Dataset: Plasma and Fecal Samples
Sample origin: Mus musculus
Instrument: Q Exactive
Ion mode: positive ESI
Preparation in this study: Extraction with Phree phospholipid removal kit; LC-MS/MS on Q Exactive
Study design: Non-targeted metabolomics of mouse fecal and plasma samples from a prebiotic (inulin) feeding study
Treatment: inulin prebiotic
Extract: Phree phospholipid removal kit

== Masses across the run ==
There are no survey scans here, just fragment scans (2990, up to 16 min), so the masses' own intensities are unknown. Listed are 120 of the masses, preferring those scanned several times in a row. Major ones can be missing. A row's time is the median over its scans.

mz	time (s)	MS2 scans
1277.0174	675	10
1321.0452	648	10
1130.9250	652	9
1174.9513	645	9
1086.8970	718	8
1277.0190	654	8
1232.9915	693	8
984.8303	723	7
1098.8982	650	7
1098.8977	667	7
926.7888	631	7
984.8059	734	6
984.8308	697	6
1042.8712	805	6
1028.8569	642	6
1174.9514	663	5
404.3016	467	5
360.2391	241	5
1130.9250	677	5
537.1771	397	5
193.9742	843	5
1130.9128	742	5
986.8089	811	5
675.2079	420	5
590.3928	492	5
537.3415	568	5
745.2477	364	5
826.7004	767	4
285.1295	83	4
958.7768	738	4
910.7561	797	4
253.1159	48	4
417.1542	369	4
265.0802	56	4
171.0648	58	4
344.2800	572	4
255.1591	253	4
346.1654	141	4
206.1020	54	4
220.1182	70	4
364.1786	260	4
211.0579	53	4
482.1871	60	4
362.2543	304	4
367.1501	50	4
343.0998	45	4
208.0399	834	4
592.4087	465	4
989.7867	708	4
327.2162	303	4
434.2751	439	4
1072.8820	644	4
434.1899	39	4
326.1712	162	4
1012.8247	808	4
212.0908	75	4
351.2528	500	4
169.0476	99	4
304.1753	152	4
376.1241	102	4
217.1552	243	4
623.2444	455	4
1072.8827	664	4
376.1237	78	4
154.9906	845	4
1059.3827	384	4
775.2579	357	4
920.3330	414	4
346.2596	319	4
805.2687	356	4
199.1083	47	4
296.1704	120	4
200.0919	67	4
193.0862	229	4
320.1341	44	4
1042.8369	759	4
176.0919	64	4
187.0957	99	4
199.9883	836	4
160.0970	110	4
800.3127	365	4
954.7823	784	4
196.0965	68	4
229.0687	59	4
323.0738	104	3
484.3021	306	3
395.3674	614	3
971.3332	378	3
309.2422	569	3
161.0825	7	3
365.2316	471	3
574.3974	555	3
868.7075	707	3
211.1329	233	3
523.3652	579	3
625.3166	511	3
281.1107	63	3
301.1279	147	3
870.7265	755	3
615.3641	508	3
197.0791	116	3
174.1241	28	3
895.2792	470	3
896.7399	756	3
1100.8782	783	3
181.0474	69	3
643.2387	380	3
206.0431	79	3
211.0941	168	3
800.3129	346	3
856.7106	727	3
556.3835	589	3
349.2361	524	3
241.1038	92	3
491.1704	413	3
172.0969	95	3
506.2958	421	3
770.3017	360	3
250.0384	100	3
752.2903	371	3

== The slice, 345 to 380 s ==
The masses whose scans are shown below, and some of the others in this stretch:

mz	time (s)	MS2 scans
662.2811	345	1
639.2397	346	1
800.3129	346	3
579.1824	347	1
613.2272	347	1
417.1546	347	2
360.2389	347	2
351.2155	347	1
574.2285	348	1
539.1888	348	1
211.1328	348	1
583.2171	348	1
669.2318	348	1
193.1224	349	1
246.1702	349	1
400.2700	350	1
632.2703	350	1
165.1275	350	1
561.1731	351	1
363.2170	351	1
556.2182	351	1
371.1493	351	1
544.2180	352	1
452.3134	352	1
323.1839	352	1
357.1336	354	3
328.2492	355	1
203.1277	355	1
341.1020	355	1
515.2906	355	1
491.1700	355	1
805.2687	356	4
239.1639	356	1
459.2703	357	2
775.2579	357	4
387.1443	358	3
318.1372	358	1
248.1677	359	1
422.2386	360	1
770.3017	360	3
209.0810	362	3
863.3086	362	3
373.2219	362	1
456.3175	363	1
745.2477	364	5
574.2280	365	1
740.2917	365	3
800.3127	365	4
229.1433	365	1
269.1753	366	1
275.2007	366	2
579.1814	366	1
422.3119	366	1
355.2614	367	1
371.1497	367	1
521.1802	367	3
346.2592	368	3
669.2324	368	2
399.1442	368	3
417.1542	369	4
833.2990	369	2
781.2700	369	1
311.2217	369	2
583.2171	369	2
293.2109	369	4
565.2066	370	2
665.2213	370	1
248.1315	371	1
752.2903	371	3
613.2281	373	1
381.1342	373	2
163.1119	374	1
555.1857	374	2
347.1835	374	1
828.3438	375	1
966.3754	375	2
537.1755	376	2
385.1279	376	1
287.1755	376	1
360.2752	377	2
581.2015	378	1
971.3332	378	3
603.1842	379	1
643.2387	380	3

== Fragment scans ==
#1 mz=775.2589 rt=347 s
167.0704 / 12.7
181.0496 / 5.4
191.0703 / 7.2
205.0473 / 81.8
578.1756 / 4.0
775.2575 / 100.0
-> [M+Na]+ of C39H44O15, probably COc1cc(C(O)C(CO)Oc2c(OC)cc(C3OCC(C(O)c4cc(OC)c(O)c(OC)c4)C3COC(=O)c3ccc(O)cc3)cc2OC)ccc1O.
Annotated peaks: m/z 167.0704 C9H11O3+ | m/z 181.0496 C9H9O4+ | m/z 191.0703 C11H11O3+ | m/z 205.0473 C9H10NaO4+ | m/z 775.2575 C39H44NaO15+ precursor
Ranked candidates for C39H44O15 [M+Na]+: COc1cc(C(O)C(CO)Oc2c(OC)cc(C3OCC(C(O)c4cc(OC)c(O)c(OC)c4)C3COC(=O)c3ccc(O)cc3)cc2OC)ccc1O 73% | none of these 27%

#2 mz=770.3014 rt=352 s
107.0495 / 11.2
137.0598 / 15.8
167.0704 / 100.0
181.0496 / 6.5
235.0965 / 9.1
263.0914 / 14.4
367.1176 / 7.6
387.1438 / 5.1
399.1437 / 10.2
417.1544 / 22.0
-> Elutes with scan 1, and the two masses fit one molecule, C39H44O15, as [M+Na]+ there and [M+NH4]+ here. So this ion is probably C39H48NO15+.
Annotated peaks: m/z 107.0495 C7H7O+ | m/z 137.0598 C8H9O2+ | m/z 167.0704 C9H11O3+ | m/z 181.0496 C9H9O4+ | m/z 235.0965 C13H15O4+ | m/z 263.0914 C14H15O5+ | m/z 367.1176 C21H19O6+ | m/z 387.1438 C21H23O7+ | m/z 399.1437 C22H23O7+ | m/z 417.1544 C22H25O8+
Ranked candidates for C39H44O15 [M+NH4]+: COc1cc(C(O)C(CO)Oc2c(OC)cc(C3OCC(C(O)c4cc(OC)c(O)c(OC)c4)C3COC(=O)c3ccc(O)cc3)cc2OC)ccc1O 20% | none of these 80%

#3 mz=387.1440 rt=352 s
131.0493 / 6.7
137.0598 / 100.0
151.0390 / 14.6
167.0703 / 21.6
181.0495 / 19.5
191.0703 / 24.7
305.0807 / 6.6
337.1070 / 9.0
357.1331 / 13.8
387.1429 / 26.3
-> Composition C21H23O7+; not identified further.
Annotated peaks: m/z 131.0493 C9H7O+ | m/z 137.0598 C8H9O2+ | m/z 151.0390 C8H7O3+ | m/z 167.0703 C9H11O3+ | m/z 181.0495 C9H9O4+ | m/z 191.0703 C11H11O3+ | m/z 305.0807 C19H13O4+ | m/z 337.1070 C20H17O5+ | m/z 357.1331 C20H21O6+ loss of CH2O | m/z 387.1429 C21H23O7+ precursor

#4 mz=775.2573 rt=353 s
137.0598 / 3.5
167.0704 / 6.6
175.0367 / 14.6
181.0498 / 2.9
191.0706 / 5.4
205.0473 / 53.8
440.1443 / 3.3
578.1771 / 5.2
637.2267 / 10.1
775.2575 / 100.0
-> [M+Na]+ of C39H44O15, probably COc1cc(C(O)C(CO)Oc2c(OC)cc(C3OCC(C(O)c4cc(OC)c(O)c(OC)c4)C3COC(=O)c3ccc(O)cc3)cc2OC)ccc1O.
Annotated peaks: m/z 137.0598 C8H9O2+ | m/z 167.0704 C9H11O3+ | m/z 175.0367 C8H8NaO3+ | m/z 181.0498 C9H9O4+ | m/z 191.0706 C11H11O3+ | m/z 205.0473 C9H10NaO4+ | m/z 637.2267 C32H38NaO12+ | m/z 775.2575 C39H44NaO15+ precursor
Ranked candidates for C39H44O15 [M+Na]+: COc1cc(C(O)C(CO)Oc2c(OC)cc(C3OCC(C(O)c4cc(OC)c(O)c(OC)c4)C3COC(=O)c3ccc(O)cc3)cc2OC)ccc1O 73% | none of these 27%

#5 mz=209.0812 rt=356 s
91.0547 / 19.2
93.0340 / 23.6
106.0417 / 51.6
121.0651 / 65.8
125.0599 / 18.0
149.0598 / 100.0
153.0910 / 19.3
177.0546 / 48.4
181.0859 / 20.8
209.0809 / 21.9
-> Composition C11H13O4+; not identified further.
Annotated peaks: m/z 91.0547 C7H7+ | m/z 93.0340 C6H5O+ | m/z 106.0417 C7H6O+• | m/z 121.0651 C8H9O+ loss of C3H4O3 | m/z 125.0599 C7H9O2+ loss of C4H4O2 | m/z 149.0598 C9H9O2+ loss of C2H4O2 | m/z 153.0910 C9H13O2+ loss of C2O2 | m/z 177.0546 C10H9O3+ loss of CH4O | m/z 181.0859 C10H13O3+ loss of CO | m/z 209.0809 C11H13O4+ precursor

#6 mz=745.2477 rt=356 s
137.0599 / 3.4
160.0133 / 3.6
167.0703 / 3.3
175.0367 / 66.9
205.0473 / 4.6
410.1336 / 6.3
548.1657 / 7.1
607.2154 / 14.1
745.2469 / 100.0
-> Likely formula C38H42O14 ([M+Na]+, ion C38H42NaO14+). Another ion of the same compound would help confirm this.
Annotated peaks: m/z 137.0599 C8H9O2+ | m/z 167.0703 C9H11O3+ | m/z 175.0367 C8H8NaO3+ | m/z 205.0473 C9H10NaO4+ | m/z 548.1657 C28H29NaO10+• | m/z 607.2154 C31H36NaO11+ | m/z 745.2469 C38H42NaO14+ precursor

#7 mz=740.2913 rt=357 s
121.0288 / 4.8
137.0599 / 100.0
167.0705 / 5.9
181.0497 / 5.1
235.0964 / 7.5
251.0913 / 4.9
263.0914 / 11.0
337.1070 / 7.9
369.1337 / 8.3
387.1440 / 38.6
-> Elutes with scan 6, and together they fit one molecule, C38H42O14, as [M+Na]+ there and [M+NH4]+ here. So this ion is probably C38H46NO14+.
Annotated peaks: m/z 121.0288 C7H5O2+ | m/z 137.0599 C8H9O2+ | m/z 167.0705 C9H11O3+ | m/z 181.0497 C9H9O4+ | m/z 235.0964 C13H15O4+ | m/z 251.0913 C13H15O5+ | m/z 263.0914 C14H15O5+ | m/z 337.1070 C20H17O5+ | m/z 369.1337 C21H21O6+ | m/z 387.1440 C21H23O7+

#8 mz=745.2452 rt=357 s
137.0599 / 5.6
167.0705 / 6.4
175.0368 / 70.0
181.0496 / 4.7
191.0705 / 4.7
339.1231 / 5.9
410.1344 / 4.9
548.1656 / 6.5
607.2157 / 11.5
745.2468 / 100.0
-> Likely formula C38H42O14 ([M+Na]+, ion C38H42NaO14+). Another ion of the same compound would help confirm this.
Annotated peaks: m/z 137.0599 C8H9O2+ | m/z 167.0705 C9H11O3+ | m/z 175.0368 C8H8NaO3+ | m/z 181.0496 C9H9O4+ | m/z 191.0705 C11H11O3+ | m/z 339.1231 C20H19O5+ | m/z 607.2157 C31H36NaO11+ | m/z 745.2468 C38H42NaO14+ precursor

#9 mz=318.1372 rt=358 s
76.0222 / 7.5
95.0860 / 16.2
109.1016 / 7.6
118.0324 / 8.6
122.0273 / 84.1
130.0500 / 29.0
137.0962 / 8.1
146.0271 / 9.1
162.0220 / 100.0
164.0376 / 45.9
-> Tentative composition C14H24NO5S+.
Annotated peaks: m/z 76.0222 C2H6NS+ | m/z 95.0860 C7H11+ | m/z 109.1016 C8H13+ | m/z 118.0324 C4H8NOS+ | m/z 122.0273 C3H8NO2S+ | m/z 130.0500 C5H8NO3+ | m/z 137.0962 C9H13O+ | m/z 146.0271 C5H8NO2S+ | m/z 162.0220 C5H8NO3S+ | m/z 164.0376 C5H10NO3S+

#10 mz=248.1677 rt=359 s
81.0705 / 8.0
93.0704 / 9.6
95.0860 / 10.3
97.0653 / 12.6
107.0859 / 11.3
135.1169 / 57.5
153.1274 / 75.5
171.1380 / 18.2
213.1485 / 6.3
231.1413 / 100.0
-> Tentative composition C12H26NO2S+.
Annotated peaks: m/z 81.0705 C6H9+ | m/z 93.0704 C7H9+ | m/z 95.0860 C7H11+ | m/z 97.0653 C6H9O+ | m/z 107.0859 C8H11+ | m/z 135.1169 C10H15+ | m/z 153.1274 C10H17O+ | m/z 171.1380 C10H19O2+ loss of C2H7NS | m/z 231.1413 C12H23O2S+ loss of NH3

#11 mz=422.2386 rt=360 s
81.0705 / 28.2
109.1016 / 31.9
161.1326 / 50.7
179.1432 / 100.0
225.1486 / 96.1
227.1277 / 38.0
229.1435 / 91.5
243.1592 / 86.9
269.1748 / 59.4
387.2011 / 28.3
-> Likely formula C19H32O9 ([M+NH4]+, ion C19H36NO9+).
Annotated peaks: m/z 81.0705 C6H9+ | m/z 109.1016 C8H13+ | m/z 161.1326 C12H17+ | m/z 179.1432 C12H19O+ | m/z 225.1486 C13H21O3+ | m/z 227.1277 C12H19O4+ | m/z 229.1435 C12H21O4+ | m/z 243.1592 C13H23O4+ | m/z 269.1748 C15H25O4+ | m/z 387.2011 C19H31O8+ loss of H2O + NH3

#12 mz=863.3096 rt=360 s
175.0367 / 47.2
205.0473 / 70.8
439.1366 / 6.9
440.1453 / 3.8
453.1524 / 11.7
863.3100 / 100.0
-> Tentative composition C43H52NaO17+.
Annotated peaks: m/z 175.0367 C8H8NaO3+ | m/z 205.0473 C9H10NaO4+ | m/z 439.1366 C22H24NaO8+ | m/z 453.1524 C23H26NaO8+ | m/z 863.3100 C43H52NaO17+ precursor

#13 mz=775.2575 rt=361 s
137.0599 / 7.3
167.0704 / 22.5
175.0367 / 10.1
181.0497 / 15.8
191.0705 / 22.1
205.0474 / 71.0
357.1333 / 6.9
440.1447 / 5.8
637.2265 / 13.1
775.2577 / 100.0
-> [M+Na]+ of C39H44O15, probably COc1cc(C(O)C(CO)Oc2c(OC)cc(C3OCC(C(O)c4cc(OC)c(O)c(OC)c4)C3COC(=O)c3ccc(O)cc3)cc2OC)ccc1O.
Annotated peaks: m/z 137.0599 C8H9O2+ | m/z 167.0704 C9H11O3+ | m/z 175.0367 C8H8NaO3+ | m/z 181.0497 C9H9O4+ | m/z 191.0705 C11H11O3+ | m/z 205.0474 C9H10NaO4+ | m/z 357.1333 C20H21O6+ | m/z 637.2265 C32H38NaO12+ | m/z 775.2577 C39H44NaO15+ precursor
Ranked candidates for C39H44O15 [M+Na]+: COc1cc(C(O)C(CO)Oc2c(OC)cc(C3OCC(C(O)c4cc(OC)c(O)c(OC)c4)C3COC(=O)c3ccc(O)cc3)cc2OC)ccc1O 72% | none of these 28%

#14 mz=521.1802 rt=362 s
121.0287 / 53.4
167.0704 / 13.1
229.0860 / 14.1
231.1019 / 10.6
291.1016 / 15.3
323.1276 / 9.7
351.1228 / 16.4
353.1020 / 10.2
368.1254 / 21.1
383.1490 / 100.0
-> Likely formula C29H28O9 ([M+H]+, ion C29H29O9+).
Annotated peaks: m/z 121.0287 C7H5O2+ | m/z 167.0704 C9H11O3+ | m/z 229.0860 C14H13O3+ | m/z 231.1019 C14H15O3+ | m/z 291.1016 C19H15O3+ | m/z 323.1276 C20H19O4+ | m/z 351.1228 C21H19O5+ | m/z 353.1020 C20H17O6+ | m/z 368.1254 C21H20O6+• | m/z 383.1490 C22H23O6+

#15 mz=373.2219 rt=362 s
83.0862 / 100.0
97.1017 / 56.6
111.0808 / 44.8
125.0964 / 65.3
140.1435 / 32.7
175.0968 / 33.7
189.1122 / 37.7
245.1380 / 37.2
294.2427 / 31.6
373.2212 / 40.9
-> By mass alone: 140.1435 C9H18N+, 125.0964 C8H13O+, 111.0808 C7H11O+, 97.1017 C7H13+, 83.0862 C6H11+. No confident formula. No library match.

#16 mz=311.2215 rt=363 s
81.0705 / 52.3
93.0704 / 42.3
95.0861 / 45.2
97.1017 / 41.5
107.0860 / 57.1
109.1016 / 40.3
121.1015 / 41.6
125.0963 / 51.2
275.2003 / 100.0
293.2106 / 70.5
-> Composition C18H31O4+; not identified further. Class: Fatty Acyls.
Annotated peaks: m/z 81.0705 C6H9+ | m/z 93.0704 C7H9+ | m/z 95.0861 C7H11+ | m/z 97.1017 C7H13+ | m/z 107.0860 C8H11+ | m/z 109.1016 C8H13+ | m/z 121.1015 C9H13+ | m/z 125.0963 C8H13O+ | m/z 275.2003 C18H27O2+ loss of 2 H2O

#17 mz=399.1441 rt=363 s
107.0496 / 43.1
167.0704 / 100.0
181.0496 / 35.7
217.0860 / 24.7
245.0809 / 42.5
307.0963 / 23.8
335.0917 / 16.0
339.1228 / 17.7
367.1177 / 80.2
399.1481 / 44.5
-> Composition C22H23O7+; not identified further.
Annotated peaks: m/z 107.0496 C7H7O+ | m/z 167.0704 C9H11O3+ | m/z 181.0496 C9H9O4+ | m/z 217.0860 C13H13O3+ | m/z 245.0809 C14H13O4+ | m/z 307.0963 C19H15O4+ loss of C3H8O3 | m/z 335.0917 C20H15O5+ | m/z 339.1228 C20H19O5+ loss of C2H4O2 | m/z 367.1177 C21H19O6+ loss of CH4O | m/z 399.1481 C22H23O7+ precursor

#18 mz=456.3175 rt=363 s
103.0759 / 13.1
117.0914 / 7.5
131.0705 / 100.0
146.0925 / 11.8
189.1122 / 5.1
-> Likely formula C21H42O9 ([M+NH4]+, ion C21H46NO9+). Class: Organooxygen compounds.
Annotated peaks: m/z 103.0759 C5H11O2+ | m/z 117.0914 C6H13O2+ | m/z 131.0705 C6H11O3+ | m/z 189.1122 C9H17O4+
Ranked candidates for C21H42O9 [M+NH4]+: CC(O)COC(C)COC(C)COC(C)COC(C)COC(C)COC(C)C(=O)O (in silico) 19% | CC(O)COC(C)COC(C)COC(C)COC(C)COC(C)COCCC(=O)O 8% | none of these 73%

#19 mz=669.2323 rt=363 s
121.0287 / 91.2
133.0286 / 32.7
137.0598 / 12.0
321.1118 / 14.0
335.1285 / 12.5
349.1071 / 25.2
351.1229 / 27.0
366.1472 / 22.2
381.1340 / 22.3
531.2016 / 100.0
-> Ranked ion formulas (unconfirmed): C38H37O11+ 0.49; C31H42O14P+ 0.10. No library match.

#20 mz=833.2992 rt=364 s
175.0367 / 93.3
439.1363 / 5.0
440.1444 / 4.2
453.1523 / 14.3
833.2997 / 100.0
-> Likely formula C42H50O16 ([M+Na]+, ion C42H50NaO16+).
Annotated peaks: m/z 175.0367 C8H8NaO3+ | m/z 439.1363 C22H24NaO8+ | m/z 453.1523 C23H26NaO8+ | m/z 833.2997 C42H50NaO16+ precursor
Ranked candidates for C42H50O16 [M+Na]+: COc1cc(C(O)C(CO)Oc2c(OC)cc(C3OCC4C(c5cc(OC)c(OC(CO)C(O)c6ccc(O)c(OC)c6)c(OC)c5)OCC34)cc2OC)ccc1O 22% | COc1cc(C(O)C(CO)Oc2ccc(C(O)C(CO)Oc3c(OC)cc(C4OCC5C(c6cc(OC)c(O)c(OC)c6)OCC45)cc3OC)cc2OC)ccc1O 6% | COc1cc(C(O)C(CO)Oc2c(OC)cc(C(O)C(CO)Oc3c(OC)cc(C4Oc5c(OC)cc(C=CCO)cc5C4CO)cc3OC)cc2OC)ccc1O 5% | COc1cc(C(O)C(CO)Oc2c(OC)cc(C3OCC4C(c5cc(OC)c(OC(CO)C(O)c6cccc(O)c6OC)c(OC)c5)OCC34)cc2OC)ccc1O 4% | none of these 63%

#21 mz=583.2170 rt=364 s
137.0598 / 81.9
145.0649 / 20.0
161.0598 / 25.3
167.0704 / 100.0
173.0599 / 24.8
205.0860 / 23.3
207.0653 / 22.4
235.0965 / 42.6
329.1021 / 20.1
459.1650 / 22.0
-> Likely formula C31H34O11 ([M+H]+, ion C31H35O11+).
Annotated peaks: m/z 137.0598 C8H9O2+ | m/z 145.0649 C10H9O+ | m/z 161.0598 C10H9O2+ | m/z 167.0704 C9H11O3+ | m/z 173.0599 C11H9O2+ | m/z 205.0860 C12H13O3+ | m/z 207.0653 C11H11O4+ | m/z 235.0965 C13H15O4+ | m/z 329.1021 C18H17O6+ | m/z 459.1650 C24H27O9+

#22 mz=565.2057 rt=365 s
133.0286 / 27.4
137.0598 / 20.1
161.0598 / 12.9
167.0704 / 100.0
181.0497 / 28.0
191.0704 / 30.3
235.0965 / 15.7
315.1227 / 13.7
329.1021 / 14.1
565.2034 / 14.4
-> Appears at about the same time as scan 21, and the two masses fit one molecule, C31H34O11, as [M+H]+ there and [M+H-H2O]+ here. That would make the ion C31H33O10+.
Annotated peaks: m/z 133.0286 C8H5O2+ | m/z 137.0598 C8H9O2+ | m/z 161.0598 C10H9O2+ | m/z 167.0704 C9H11O3+ | m/z 181.0497 C9H9O4+ | m/z 191.0704 C11H11O3+ | m/z 235.0965 C13H15O4+ | m/z 315.1227 C18H19O5+ | m/z 329.1021 C18H17O6+ | m/z 565.2034 C31H33O10+ precursor

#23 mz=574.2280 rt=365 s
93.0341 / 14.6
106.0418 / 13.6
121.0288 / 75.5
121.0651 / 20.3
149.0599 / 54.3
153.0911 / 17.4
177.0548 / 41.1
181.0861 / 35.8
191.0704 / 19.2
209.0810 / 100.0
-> Tentative composition C29H36NO11+.
Annotated peaks: m/z 93.0341 C6H5O+ | m/z 106.0418 C7H6O+• | m/z 121.0288 C7H5O2+ | m/z 121.0651 C8H9O+ | m/z 149.0599 C9H9O2+ | m/z 153.0911 C9H13O2+ | m/z 177.0548 C10H9O3+ | m/z 181.0861 C10H13O3+ | m/z 191.0704 C11H11O3+ | m/z 209.0810 C11H13O4+

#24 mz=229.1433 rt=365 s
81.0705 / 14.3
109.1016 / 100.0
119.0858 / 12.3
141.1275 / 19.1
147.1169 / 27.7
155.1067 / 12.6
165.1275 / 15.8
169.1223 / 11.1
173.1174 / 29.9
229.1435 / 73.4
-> Composition C12H21O4+; not identified further.
Annotated peaks: m/z 81.0705 C6H9+ | m/z 109.1016 C8H13+ | m/z 119.0858 C9H11+ | m/z 141.1275 C9H17O+ loss of C3H4O3 | m/z 147.1169 C11H15+ | m/z 155.1067 C9H15O2+ loss of C3H6O2 | m/z 165.1275 C11H17O+ loss of CH2O2 + H2O | m/z 169.1223 C10H17O2+ loss of C2H4O2 | m/z 173.1174 C9H17O3+ loss of C3H4O | m/z 229.1435 C12H21O4+ precursor

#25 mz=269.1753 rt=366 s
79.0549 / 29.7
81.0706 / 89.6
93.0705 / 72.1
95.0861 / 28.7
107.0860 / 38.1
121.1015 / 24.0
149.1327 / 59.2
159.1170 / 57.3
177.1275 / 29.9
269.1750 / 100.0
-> Composition C15H25O4+; not identified further.
Annotated peaks: m/z 79.0549 C6H7+ | m/z 81.0706 C6H9+ | m/z 93.0705 C7H9+ | m/z 95.0861 C7H11+ | m/z 107.0860 C8H11+ | m/z 121.1015 C9H13+ | m/z 149.1327 C11H17+ | m/z 159.1170 C12H15+ | m/z 177.1275 C12H17O+ loss of C3H8O3 | m/z 269.1750 C15H25O4+ precursor

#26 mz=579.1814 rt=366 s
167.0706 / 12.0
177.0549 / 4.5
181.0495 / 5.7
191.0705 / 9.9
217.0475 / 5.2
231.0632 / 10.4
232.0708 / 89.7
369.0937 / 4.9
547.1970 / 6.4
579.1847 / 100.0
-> Tentative composition C29H32NaO11+. Another ion of the same compound would help confirm this.
Annotated peaks: m/z 167.0706 C9H11O3+ | m/z 177.0549 C10H9O3+ | m/z 181.0495 C9H9O4+ | m/z 191.0705 C11H11O3+ | m/z 217.0475 C10H10NaO4+ | m/z 231.0632 C11H12NaO4+ | m/z 232.0708 C11H13NaO4+• | m/z 579.1847 C29H32NaO11+ precursor

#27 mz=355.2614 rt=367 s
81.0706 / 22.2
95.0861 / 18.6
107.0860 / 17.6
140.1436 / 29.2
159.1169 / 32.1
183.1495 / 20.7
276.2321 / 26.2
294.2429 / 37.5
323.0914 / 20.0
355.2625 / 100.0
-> Composition C24H35O2+; not identified further. Class: Steroids and steroid derivatives.
Annotated peaks: m/z 81.0706 C6H9+ | m/z 95.0861 C7H11+ | m/z 107.0860 C8H11+ | m/z 159.1169 C12H15+ | m/z 355.2625 C24H35O2+ precursor

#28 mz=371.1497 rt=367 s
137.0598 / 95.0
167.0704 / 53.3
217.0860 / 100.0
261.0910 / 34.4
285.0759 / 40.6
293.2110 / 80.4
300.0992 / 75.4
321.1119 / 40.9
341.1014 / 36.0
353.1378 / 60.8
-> [M+H-H2O]+ of C21H24O7; best candidate, uncertain: Medioresil, COc1cc(C2OCC3C(c4cc(OC)c(O)c(OC)c4)OCC23)ccc1O.
Annotated peaks: m/z 137.0598 C8H9O2+ | m/z 167.0704 C9H11O3+ | m/z 217.0860 C13H13O3+ | m/z 261.0910 C18H13O2+ | m/z 285.0759 C16H13O5+ loss of C5H10O | m/z 300.0992 C17H16O5+• | m/z 321.1119 C20H17O4+ | m/z 341.1014 C19H17O6+ loss of C2H6 | m/z 353.1378 C21H21O5+ loss of H2O
Ranked candidates for C21H24O7 [M+H-H2O]+: Medioresil, COc1cc(C2OCC3C(c4cc(OC)c(O)c(OC)c4)OCC23)ccc1O 50% | none of these 50%

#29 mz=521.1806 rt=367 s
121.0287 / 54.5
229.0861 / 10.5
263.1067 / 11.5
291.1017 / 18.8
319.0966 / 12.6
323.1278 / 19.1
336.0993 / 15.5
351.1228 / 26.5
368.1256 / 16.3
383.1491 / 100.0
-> Likely formula C29H28O9 ([M+H]+, ion C29H29O9+).
Annotated peaks: m/z 121.0287 C7H5O2+ | m/z 229.0861 C14H13O3+ | m/z 263.1067 C18H15O2+ | m/z 291.1017 C19H15O3+ | m/z 319.0966 C20H15O4+ | m/z 323.1278 C20H19O4+ | m/z 336.0993 C20H16O5+• | m/z 351.1228 C21H19O5+ | m/z 368.1256 C21H20O6+• | m/z 383.1491 C22H23O6+

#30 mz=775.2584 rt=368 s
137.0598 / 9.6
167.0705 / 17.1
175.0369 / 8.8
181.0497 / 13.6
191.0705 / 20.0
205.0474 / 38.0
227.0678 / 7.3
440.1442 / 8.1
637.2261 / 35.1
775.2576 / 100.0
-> [M+Na]+ of C39H44O15, probably COc1cc(C(O)C(CO)Oc2c(OC)cc(C3OCC(C(O)c4cc(OC)c(O)c(OC)c4)C3COC(=O)c3ccc(O)cc3)cc2OC)ccc1O.
Annotated peaks: m/z 137.0598 C8H9O2+ | m/z 167.0705 C9H11O3+ | m/z 175.0369 C8H8NaO3+ | m/z 181.0497 C9H9O4+ | m/z 191.0705 C11H11O3+ | m/z 205.0474 C9H10NaO4+ | m/z 227.0678 C12H12NaO3+ | m/z 440.1442 C22H25NaO8+• | m/z 637.2261 C32H38NaO12+ | m/z 775.2576 C39H44NaO15+ precursor
Ranked candidates for C39H44O15 [M+Na]+: COc1cc(C(O)C(CO)Oc2c(OC)cc(C3OCC(C(O)c4cc(OC)c(O)c(OC)c4)C3COC(=O)c3ccc(O)cc3)cc2OC)ccc1O 71% | none of these 29%

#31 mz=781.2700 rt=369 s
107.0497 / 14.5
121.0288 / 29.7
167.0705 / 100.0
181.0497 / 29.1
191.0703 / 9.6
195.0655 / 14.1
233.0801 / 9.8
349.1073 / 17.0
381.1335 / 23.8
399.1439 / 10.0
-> Likely formula C40H44O16 ([M+H]+, ion C40H45O16+).
Annotated peaks: m/z 107.0497 C7H7O+ | m/z 121.0288 C7H5O2+ | m/z 167.0705 C9H11O3+ | m/z 181.0497 C9H9O4+ | m/z 191.0703 C11H11O3+ | m/z 195.0655 C10H11O4+ | m/z 349.1073 C21H17O5+ | m/z 381.1335 C22H21O6+ | m/z 399.1439 C22H23O7+

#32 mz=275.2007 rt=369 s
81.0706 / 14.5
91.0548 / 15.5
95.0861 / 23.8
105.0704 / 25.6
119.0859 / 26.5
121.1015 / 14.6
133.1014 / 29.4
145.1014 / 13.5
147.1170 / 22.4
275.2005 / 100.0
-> Composition C18H27O2+; not identified further. Class: Fatty Acyls.
Annotated peaks: m/z 81.0706 C6H9+ | m/z 91.0548 C7H7+ | m/z 95.0861 C7H11+ | m/z 105.0704 C8H9+ | m/z 119.0859 C9H11+ | m/z 121.1015 C9H13+ | m/z 133.1014 C10H13+ | m/z 145.1014 C11H13+ | m/z 147.1170 C11H15+ | m/z 275.2005 C18H27O2+ precursor

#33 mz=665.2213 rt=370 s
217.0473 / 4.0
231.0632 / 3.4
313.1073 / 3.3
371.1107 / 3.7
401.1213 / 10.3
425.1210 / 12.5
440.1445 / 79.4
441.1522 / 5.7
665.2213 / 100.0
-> Likely formula C33H38O13 ([M+Na]+, ion C33H38NaO13+).
Annotated peaks: m/z 217.0473 C10H10NaO4+ | m/z 231.0632 C11H12NaO4+ | m/z 313.1073 C18H17O5+ | m/z 371.1107 C18H20NaO7+ | m/z 401.1213 C19H22NaO8+ | m/z 425.1210 C21H22NaO8+ | m/z 440.1445 C22H25NaO8+• | m/z 441.1522 C22H26NaO8+ | m/z 665.2213 C33H38NaO13+ precursor
Ranked candidates for C33H38O13 [M+Na]+: HDPP-syringaresinol, COc1cc(C(=O)C(CO)Oc2c(OC)cc(C3OCC4C(c5cc(OC)c(O)c(OC)c5)OCC34)cc2OC)cc(OC)c1O (in silico) 23% | none of these 77%

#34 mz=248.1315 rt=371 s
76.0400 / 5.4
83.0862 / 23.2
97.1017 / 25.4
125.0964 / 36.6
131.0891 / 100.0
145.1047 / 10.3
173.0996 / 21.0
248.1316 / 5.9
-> Composition C11H22NO3S+; not identified further. Class: Carboxylic acids and derivatives.
Annotated peaks: m/z 76.0400 C2H6NO2+ | m/z 83.0862 C6H11+ | m/z 97.1017 C7H13+ | m/z 125.0964 C8H13O+ | m/z 131.0891 C7H15S+ | m/z 145.1047 C8H17S+ | m/z 173.0996 C9H17OS+ loss of C2H5NO2 | m/z 248.1316 C11H22NO3S+ precursor

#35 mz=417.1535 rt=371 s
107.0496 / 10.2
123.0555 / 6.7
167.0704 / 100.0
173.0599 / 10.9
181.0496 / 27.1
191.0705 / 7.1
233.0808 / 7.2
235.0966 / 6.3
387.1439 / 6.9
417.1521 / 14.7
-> Composition C22H25O8+; not identified further.
Annotated peaks: m/z 107.0496 C7H7O+ | m/z 167.0704 C9H11O3+ | m/z 173.0599 C11H9O2+ | m/z 181.0496 C9H9O4+ | m/z 191.0705 C11H11O3+ | m/z 233.0808 C13H13O4+ | m/z 235.0966 C13H15O4+ | m/z 387.1439 C21H23O7+ loss of CH2O | m/z 417.1521 C22H25O8+ precursor
Ranked candidates for C22H26O9 [M+H-H2O]+: Ciwujiatone, COc1cc(C(=O)C2COC(c3cc(OC)c(O)c(OC)c3)C2CO)cc(OC)c1O 23% | none of these 77%

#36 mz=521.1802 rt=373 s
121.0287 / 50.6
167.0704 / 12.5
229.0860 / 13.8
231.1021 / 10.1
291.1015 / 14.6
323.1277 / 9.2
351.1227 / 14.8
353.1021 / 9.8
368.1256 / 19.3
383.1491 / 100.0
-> Likely formula C29H28O9 ([M+H]+, ion C29H29O9+).
Annotated peaks: m/z 121.0287 C7H5O2+ | m/z 167.0704 C9H11O3+ | m/z 229.0860 C14H13O3+ | m/z 231.1021 C14H15O3+ | m/z 291.1015 C19H15O3+ | m/z 323.1277 C20H19O4+ | m/z 351.1227 C21H19O5+ | m/z 353.1021 C20H17O6+ | m/z 368.1256 C21H20O6+• | m/z 383.1491 C22H23O6+

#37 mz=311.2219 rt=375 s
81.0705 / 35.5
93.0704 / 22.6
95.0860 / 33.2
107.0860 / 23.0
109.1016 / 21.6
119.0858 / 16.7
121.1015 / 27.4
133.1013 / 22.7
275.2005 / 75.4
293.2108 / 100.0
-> Composition C18H31O4+; not identified further.
Annotated peaks: m/z 81.0705 C6H9+ | m/z 93.0704 C7H9+ | m/z 95.0860 C7H11+ | m/z 107.0860 C8H11+ | m/z 109.1016 C8H13+ | m/z 119.0858 C9H11+ | m/z 121.1015 C9H13+ | m/z 133.1013 C10H13+ | m/z 275.2005 C18H27O2+ loss of 2 H2O | m/z 293.2108 C18H29O3+ loss of H2O

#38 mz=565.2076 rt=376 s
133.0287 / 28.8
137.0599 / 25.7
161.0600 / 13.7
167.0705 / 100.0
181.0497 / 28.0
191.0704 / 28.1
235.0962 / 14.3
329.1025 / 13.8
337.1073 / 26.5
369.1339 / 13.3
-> Comes out with scan 21, and together they fit one molecule, C31H34O11, as [M+H]+ there and [M+H-H2O]+ here. The ion is then C31H33O10+.
Annotated peaks: m/z 133.0287 C8H5O2+ | m/z 137.0599 C8H9O2+ | m/z 161.0600 C10H9O2+ | m/z 167.0705 C9H11O3+ | m/z 181.0497 C9H9O4+ | m/z 191.0704 C11H11O3+ | m/z 235.0962 C13H15O4+ | m/z 329.1025 C18H17O6+ | m/z 337.1073 C20H17O5+ | m/z 369.1339 C21H21O6+

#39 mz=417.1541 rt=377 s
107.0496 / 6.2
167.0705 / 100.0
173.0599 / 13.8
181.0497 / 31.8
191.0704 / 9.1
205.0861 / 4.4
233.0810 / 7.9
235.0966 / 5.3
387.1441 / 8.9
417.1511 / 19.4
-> Composition C22H25O8+; not identified further. Class: Furanoid lignans.
Annotated peaks: m/z 107.0496 C7H7O+ | m/z 167.0705 C9H11O3+ | m/z 173.0599 C11H9O2+ | m/z 181.0497 C9H9O4+ | m/z 191.0704 C11H11O3+ | m/z 205.0861 C12H13O3+ | m/z 233.0810 C13H13O4+ | m/z 235.0966 C13H15O4+ | m/z 387.1441 C21H23O7+ loss of CH2O | m/z 417.1511 C22H25O8+ precursor

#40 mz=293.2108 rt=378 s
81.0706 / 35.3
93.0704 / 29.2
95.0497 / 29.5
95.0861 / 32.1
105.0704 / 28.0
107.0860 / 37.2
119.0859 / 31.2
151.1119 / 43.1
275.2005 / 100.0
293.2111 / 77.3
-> Composition C18H29O3+; not identified further. Class: Fatty Acyls.
Annotated peaks: m/z 81.0706 C6H9+ | m/z 93.0704 C7H9+ | m/z 95.0497 C6H7O+ | m/z 95.0861 C7H11+ | m/z 105.0704 C8H9+ | m/z 107.0860 C8H11+ | m/z 119.0859 C9H11+ | m/z 151.1119 C10H15O+ | m/z 275.2005 C18H27O2+ loss of H2O | m/z 293.2111 C18H29O3+ precursor

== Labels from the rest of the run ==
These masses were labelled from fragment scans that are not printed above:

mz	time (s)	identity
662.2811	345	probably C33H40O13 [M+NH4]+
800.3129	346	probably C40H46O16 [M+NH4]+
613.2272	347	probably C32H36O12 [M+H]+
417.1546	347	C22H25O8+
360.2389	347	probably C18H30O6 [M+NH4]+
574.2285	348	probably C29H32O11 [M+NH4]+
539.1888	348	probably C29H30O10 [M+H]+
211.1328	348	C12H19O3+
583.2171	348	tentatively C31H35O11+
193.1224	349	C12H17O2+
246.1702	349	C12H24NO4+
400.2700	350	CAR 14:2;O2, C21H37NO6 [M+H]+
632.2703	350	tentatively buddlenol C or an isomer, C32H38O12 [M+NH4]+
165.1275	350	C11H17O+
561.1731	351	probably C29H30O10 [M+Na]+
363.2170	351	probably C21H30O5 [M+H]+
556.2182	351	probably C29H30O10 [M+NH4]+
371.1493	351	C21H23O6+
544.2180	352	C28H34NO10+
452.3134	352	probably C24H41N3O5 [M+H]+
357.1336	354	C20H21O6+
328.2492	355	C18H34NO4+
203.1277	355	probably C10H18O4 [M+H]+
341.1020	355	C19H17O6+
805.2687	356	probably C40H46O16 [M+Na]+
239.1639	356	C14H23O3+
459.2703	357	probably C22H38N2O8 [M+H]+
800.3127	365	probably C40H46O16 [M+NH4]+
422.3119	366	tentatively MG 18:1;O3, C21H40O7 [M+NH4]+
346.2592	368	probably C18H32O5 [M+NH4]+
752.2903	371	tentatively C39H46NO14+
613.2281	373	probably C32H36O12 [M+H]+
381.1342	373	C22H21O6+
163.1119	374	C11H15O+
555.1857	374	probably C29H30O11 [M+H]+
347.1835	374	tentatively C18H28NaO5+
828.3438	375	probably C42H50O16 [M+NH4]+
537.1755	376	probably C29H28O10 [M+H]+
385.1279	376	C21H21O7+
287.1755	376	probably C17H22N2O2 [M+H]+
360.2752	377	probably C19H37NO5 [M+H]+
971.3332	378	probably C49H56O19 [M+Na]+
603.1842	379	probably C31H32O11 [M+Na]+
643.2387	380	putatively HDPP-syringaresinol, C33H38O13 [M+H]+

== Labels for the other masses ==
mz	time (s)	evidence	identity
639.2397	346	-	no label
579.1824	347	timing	probably [M+Na]+ of the molecule that gives 574.2285 (C29H32O11)
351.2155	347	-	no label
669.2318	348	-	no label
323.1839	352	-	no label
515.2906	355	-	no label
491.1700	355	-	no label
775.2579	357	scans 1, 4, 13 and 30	likely COc1cc(C(O)C(CO)Oc2c(OC)cc(C3OCC(C(O)c4cc(OC)c(O)c(OC)c4)C3COC(=O)c3ccc(O)cc3)cc2OC)ccc1O, C39H44O15 [M+Na]+
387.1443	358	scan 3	C21H23O7+
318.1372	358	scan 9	tentatively C14H24NO5S+
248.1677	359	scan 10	tentatively C12H26NO2S+
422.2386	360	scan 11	probably C19H32O9 [M+NH4]+
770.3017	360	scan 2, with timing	probably [M+NH4]+ of the molecule that gives 775.2579 (C39H44O15)
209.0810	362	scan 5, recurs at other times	C11H13O4+ (perhaps background, or a peak's tail)
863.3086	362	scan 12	tentatively C43H52NaO17+
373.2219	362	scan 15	no label
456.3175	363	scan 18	probably C21H42O9 [M+NH4]+
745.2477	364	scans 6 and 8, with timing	probably [M+Na]+ of the molecule that gives 740.2917 (C38H42O14)
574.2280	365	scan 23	tentatively C29H36NO11+
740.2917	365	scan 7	probably C38H42O14 [M+NH4]+
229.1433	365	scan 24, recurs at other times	C12H21O4+ (perhaps background, or a peak's tail)
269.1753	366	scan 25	C15H25O4+
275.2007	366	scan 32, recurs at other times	C18H27O2+ (perhaps background, or a peak's tail)
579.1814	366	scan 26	tentatively C29H32NaO11+
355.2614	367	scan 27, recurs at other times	C24H35O2+ (perhaps background, or a peak's tail)
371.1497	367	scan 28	tentatively Medioresil, C21H24O7 [M+H-H2O]+
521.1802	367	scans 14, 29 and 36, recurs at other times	probably C29H28O9 [M+H]+ (perhaps background, or a peak's tail)
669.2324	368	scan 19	no label
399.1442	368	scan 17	C22H23O7+
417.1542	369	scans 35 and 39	C22H25O8+
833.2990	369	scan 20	probably C42H50O16 [M+Na]+
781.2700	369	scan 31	probably C40H44O16 [M+H]+
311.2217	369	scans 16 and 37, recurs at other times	C18H31O4+ (perhaps background, or a peak's tail)
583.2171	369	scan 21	probably C31H34O11 [M+H]+
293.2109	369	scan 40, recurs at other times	C18H29O3+ (perhaps background, or a peak's tail)
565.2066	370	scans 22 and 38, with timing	probably [M+H-H2O]+ of the molecule that gives 583.2171 (C31H34O11)
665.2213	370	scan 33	probably C33H38O13 [M+Na]+
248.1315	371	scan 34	C11H22NO3S+
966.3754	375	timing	probably [M+NH4]+ of the molecule that gives 971.3332 (C49H56O19)
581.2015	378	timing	probably [M+H]+ of the molecule that gives 603.1842 (C31H32O11)

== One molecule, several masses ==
- At 348 s, 2 masses probably come from one molecule, C29H32O11: 574.2285 [M+NH4]+ and 579.1824 [M+Na]+.
- At 357 s, 2 masses probably come from one molecule, likely COc1cc(C(O)C(CO)Oc2c(OC)cc(C3OCC(C(O)c4cc(OC)c(O)c(OC)c4)C3COC(=O)c3ccc(O)cc3)cc2OC)ccc1O (C39H44O15): 775.2579 [M+Na]+ and 770.3017 [M+NH4]+.
- At 365 s, 2 masses probably come from one molecule, C38H42O14: 740.2917 [M+NH4]+ and 745.2477 [M+Na]+.
- At 369 s, 2 masses probably come from one molecule, C31H34O11: 583.2171 [M+H]+ and 565.2066 [M+H-H2O]+.
- At 378 s, 2 masses probably come from one molecule, C49H56O19: 971.3332 [M+Na]+ and 966.3754 [M+NH4]+.
- At 379 s, 2 masses probably come from one molecule, C31H32O11: 603.1842 [M+Na]+ and 581.2015 [M+H]+.